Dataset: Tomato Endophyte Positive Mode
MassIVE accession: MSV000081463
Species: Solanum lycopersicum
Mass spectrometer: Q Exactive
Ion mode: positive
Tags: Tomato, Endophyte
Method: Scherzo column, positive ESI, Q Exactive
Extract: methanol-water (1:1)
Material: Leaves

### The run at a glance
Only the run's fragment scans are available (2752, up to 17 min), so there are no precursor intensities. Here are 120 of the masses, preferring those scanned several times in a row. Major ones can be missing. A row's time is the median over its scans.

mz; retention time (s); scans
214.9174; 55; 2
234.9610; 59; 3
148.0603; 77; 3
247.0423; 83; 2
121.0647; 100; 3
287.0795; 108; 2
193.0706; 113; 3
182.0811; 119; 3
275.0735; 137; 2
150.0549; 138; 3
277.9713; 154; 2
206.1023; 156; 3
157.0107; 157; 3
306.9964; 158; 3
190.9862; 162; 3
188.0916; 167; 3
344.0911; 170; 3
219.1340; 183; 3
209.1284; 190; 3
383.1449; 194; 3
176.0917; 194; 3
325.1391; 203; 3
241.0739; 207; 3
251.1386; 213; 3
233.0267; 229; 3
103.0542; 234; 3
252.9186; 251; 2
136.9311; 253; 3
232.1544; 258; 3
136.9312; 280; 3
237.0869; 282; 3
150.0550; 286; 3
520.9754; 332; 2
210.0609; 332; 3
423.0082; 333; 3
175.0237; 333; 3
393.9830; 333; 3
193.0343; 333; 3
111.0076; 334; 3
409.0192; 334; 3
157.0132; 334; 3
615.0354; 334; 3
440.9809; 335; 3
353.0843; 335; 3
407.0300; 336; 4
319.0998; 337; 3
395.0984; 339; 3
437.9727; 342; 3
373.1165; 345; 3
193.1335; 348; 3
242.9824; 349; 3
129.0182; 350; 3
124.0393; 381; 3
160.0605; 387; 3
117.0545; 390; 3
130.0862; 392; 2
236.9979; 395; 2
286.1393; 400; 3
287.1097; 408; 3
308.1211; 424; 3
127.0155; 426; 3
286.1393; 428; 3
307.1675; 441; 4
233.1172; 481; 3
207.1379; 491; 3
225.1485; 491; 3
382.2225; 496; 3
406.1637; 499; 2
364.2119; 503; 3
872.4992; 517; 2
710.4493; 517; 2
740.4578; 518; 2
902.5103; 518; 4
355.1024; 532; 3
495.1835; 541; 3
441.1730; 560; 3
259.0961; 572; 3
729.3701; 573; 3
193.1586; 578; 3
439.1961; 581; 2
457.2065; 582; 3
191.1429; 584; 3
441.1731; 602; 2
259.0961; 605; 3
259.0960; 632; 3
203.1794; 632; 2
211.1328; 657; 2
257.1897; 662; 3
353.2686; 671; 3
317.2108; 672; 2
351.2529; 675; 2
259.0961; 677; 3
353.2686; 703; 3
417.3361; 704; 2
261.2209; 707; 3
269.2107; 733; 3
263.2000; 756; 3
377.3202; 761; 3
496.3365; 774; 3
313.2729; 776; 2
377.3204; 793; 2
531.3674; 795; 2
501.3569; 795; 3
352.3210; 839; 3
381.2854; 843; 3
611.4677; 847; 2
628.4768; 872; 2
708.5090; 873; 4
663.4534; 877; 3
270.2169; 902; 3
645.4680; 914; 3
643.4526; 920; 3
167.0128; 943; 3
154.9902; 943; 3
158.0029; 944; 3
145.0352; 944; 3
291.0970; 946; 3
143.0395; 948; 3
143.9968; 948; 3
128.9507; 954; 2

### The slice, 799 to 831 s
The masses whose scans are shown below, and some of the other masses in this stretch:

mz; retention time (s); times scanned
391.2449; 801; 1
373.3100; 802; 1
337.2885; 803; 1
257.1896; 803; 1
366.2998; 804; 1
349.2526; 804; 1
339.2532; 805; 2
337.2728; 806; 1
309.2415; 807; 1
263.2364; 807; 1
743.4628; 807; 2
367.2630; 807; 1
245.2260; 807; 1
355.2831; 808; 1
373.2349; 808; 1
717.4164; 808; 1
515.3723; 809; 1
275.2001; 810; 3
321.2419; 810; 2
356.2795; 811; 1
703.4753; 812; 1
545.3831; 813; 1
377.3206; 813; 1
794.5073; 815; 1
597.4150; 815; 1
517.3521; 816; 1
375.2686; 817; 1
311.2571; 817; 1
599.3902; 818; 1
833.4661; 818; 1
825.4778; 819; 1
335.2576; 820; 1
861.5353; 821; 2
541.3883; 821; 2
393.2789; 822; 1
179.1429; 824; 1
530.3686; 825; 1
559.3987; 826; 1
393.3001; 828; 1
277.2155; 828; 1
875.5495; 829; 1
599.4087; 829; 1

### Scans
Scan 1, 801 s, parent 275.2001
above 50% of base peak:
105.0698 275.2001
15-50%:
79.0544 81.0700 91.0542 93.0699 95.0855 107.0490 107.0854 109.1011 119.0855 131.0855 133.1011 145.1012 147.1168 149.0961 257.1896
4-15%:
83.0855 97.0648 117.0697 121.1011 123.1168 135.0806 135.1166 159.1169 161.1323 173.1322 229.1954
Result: Composition C18H27O2+; not identified further. Likely class: Fatty Acyls.

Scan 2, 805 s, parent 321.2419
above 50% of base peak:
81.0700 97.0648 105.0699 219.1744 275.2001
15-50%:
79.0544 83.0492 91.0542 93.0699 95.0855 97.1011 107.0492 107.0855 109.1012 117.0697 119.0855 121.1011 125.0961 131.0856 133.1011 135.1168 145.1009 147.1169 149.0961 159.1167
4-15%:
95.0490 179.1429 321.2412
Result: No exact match. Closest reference: FA 18:2;O3 ([M+H-2H2O]+ 293.2111), shifted by +28.0313 (+C2H4). Ion formula C20H33O3+. Suggests C2H4 more (chain two carbons longer, or two methyls). The scaffold is a hypothesis.

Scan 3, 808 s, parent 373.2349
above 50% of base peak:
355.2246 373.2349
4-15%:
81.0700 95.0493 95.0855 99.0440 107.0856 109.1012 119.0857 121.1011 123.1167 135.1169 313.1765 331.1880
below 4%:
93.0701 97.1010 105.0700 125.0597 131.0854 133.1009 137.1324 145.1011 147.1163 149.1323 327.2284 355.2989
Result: Assigned ions: 355.2246 C21H32NaO3+, 95.0855 C7H11+. Ion C21H34NaO4+, likely [M+Na]+ of C21H34O4; structure open.

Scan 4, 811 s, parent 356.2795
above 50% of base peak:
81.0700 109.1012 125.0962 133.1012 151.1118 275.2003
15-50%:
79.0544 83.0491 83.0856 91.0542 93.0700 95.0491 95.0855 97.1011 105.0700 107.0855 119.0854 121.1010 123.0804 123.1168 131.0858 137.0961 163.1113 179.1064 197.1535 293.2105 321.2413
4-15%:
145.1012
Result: A weak lead: FA 18:3;O2 ethyl ester, C20H34O4, [M+NH4]+.

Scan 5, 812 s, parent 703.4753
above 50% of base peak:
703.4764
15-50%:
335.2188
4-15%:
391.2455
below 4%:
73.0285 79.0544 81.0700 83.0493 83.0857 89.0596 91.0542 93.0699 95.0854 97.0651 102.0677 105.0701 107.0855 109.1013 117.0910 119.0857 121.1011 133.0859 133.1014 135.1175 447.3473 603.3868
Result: Best ion formula, uncertain: C39H68NaO9+.

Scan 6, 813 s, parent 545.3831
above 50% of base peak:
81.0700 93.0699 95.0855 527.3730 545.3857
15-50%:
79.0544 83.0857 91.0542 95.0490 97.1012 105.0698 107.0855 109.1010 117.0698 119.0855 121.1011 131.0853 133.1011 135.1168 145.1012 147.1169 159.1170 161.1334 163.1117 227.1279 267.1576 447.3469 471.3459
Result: Composition C33H53O6+; not identified further.

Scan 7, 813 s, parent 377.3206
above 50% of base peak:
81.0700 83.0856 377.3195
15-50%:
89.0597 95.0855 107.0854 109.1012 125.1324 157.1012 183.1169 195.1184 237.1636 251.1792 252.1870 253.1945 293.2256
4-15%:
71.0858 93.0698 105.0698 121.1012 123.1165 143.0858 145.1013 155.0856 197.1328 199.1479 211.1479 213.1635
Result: Composition C28H41+; not identified further.
Structure candidates, most likely first: CC(C)C(C)C=CC(C)C1CCC2C3=CC=C4C=CCCC4(C)C3=CCC21C as [M+H]+ (0.10); 1alpha-hydroxyvitamin D2, C=C1C(=CC=C2CCCC3(C)C2CCC3C(C)C=CC(C)C(C)C)CC(O)CC1O as [M+H-2H2O]+ (0.03); none of these (0.87)

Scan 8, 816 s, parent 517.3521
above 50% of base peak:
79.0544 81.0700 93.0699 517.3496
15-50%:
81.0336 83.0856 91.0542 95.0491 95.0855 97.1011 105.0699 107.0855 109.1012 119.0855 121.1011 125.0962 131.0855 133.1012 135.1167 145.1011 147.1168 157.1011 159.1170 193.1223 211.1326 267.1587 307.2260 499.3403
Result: Composition C31H49O6+; not identified further.

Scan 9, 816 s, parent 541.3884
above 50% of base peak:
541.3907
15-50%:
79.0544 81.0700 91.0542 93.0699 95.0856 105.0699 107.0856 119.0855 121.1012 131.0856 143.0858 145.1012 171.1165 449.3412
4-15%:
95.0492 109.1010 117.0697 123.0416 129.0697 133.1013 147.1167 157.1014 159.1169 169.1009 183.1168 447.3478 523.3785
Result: Level 3: related to the [M+H-H2O]+ ion of Alisol F 24-acetate, CC(=O)OC(C1CC(C)C2=C3CC(O)C4C5(C)CCC(=O)C(C)(C)C5CCC4(C)C3(C)CC2O1)C(C)(C)O, with +C2H4 (+28.0313 Da). That gives C34H53O5+. The link is tentative.

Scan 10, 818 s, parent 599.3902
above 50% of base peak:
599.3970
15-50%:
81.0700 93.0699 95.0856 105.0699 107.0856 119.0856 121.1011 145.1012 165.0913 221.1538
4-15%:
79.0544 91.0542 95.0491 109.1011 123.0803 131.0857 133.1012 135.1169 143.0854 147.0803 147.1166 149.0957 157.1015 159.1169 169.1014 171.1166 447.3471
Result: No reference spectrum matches. Formula: undetermined. By mass alone: 121.1011 C9H13+, 119.0856 C9H11+, 95.0856 C7H11+, 93.0699 C7H9+, 81.0700 C6H9+.

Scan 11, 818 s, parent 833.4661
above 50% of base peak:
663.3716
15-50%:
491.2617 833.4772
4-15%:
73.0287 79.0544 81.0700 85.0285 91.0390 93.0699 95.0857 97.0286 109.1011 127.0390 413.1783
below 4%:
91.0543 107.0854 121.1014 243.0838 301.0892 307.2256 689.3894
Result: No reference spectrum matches. Formula: undetermined. By mass alone: 109.1011 C8H13+, 97.0286 C5H5O2+, 93.0699 C7H9+, 85.0285 C4H5O2+, 81.0700 C6H9+.

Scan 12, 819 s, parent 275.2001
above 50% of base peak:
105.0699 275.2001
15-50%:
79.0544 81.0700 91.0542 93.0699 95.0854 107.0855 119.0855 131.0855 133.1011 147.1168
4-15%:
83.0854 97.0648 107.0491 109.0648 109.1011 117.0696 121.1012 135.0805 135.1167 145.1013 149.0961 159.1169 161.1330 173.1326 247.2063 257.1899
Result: Composition C18H27O2+; not identified further. Likely class: Fatty Acyls.

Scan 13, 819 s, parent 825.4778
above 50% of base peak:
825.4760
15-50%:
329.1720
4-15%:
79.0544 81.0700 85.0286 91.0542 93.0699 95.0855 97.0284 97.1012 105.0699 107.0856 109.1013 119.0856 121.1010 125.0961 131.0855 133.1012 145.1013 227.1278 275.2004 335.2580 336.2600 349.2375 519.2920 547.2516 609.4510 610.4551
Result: Best ion formula, uncertain: C44H76KNaO8P+. This ion alone may not settle the call.

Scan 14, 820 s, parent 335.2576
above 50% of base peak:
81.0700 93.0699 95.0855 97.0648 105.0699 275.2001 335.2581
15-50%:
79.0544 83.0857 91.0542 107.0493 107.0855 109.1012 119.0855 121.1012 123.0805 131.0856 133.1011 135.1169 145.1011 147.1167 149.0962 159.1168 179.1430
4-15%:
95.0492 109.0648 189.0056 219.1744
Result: Composition C21H35O3+; not identified further.

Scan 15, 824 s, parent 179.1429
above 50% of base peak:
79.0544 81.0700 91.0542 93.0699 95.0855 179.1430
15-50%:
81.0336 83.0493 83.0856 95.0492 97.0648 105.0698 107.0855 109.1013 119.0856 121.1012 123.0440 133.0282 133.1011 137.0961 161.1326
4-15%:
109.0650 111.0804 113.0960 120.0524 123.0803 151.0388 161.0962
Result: Composition C12H19O+; not identified further.

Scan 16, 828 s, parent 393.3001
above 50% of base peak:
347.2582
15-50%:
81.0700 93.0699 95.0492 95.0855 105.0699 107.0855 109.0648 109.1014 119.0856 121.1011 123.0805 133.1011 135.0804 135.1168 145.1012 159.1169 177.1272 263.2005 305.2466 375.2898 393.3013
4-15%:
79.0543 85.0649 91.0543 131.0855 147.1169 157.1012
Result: Best ion formula, uncertain: C24H41O4+.

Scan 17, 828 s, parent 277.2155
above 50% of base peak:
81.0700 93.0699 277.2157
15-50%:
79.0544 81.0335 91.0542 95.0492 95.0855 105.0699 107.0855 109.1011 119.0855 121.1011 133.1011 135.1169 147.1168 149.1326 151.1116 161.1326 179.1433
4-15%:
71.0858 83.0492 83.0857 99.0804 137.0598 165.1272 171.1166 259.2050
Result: Fragment formulas: 93.0699 C7H9+, 81.0700 C6H9+. Composition C18H29O2+; not identified further.

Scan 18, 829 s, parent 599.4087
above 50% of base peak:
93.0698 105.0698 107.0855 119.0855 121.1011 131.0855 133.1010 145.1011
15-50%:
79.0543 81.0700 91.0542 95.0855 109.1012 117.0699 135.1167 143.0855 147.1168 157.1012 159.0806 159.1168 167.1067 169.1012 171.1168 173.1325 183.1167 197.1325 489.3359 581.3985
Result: Assigned ions: 145.1011 C11H13+, 121.1011 C9H13+, 119.0855 C9H11+. Composition C40H55O4+; not identified further. Likely class: Prenol lipids.

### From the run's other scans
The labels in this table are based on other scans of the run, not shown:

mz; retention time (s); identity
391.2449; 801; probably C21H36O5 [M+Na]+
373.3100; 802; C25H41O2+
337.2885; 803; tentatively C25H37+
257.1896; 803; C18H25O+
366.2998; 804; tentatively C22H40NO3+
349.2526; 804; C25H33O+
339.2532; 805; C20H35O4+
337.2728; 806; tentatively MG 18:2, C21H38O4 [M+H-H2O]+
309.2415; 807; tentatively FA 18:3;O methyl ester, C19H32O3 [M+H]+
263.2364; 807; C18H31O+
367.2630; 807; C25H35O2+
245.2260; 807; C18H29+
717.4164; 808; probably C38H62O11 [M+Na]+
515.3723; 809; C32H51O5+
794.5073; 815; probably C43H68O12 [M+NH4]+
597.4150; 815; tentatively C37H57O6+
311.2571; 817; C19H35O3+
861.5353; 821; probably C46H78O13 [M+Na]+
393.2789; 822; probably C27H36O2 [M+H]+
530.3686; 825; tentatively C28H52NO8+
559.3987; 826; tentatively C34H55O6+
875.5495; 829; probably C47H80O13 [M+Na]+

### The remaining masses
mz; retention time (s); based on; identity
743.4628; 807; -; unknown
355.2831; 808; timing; probably [M+H]+ of the molecule that gives 337.2728 (tentatively MG 18:2)
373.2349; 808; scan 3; probably C21H34O4 [M+Na]+
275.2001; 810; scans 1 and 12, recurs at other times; C18H27O2+ (perhaps background, or a peak's tail)
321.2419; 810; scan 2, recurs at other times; C20H33O3+ (perhaps background, or a peak's tail)
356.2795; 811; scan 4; tentatively FA 18:3;O2 ethyl ester, C20H34O4 [M+NH4]+
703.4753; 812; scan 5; tentatively C39H68NaO9+
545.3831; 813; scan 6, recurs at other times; C33H53O6+ (perhaps background, or a peak's tail)
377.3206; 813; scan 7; C28H41+
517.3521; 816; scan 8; C31H49O6+
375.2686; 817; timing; probably [M+H-H2O]+ of the molecule that gives 393.2789 (C27H36O2)
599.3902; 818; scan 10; unknown
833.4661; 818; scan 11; unknown
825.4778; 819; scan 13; tentatively C44H76KNaO8P+
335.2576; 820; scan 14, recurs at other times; C21H35O3+ (perhaps background, or a peak's tail)
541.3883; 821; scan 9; C34H53O5+
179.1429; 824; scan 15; C12H19O+
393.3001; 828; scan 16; tentatively C24H41O4+
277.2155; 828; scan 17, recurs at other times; C18H29O2+ (perhaps background, or a peak's tail)
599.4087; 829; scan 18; C40H55O4+

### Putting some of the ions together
- At 806 s, 2 masses probably come from one molecule, tentatively MG 18:2 (C21H38O4): 337.2728 [M+H-H2O]+ and 355.2831 [M+H]+.
- At 822 s, 2 masses probably come from one molecule, C27H36O2: 393.2789 [M+H]+ and 375.2686 [M+H-H2O]+.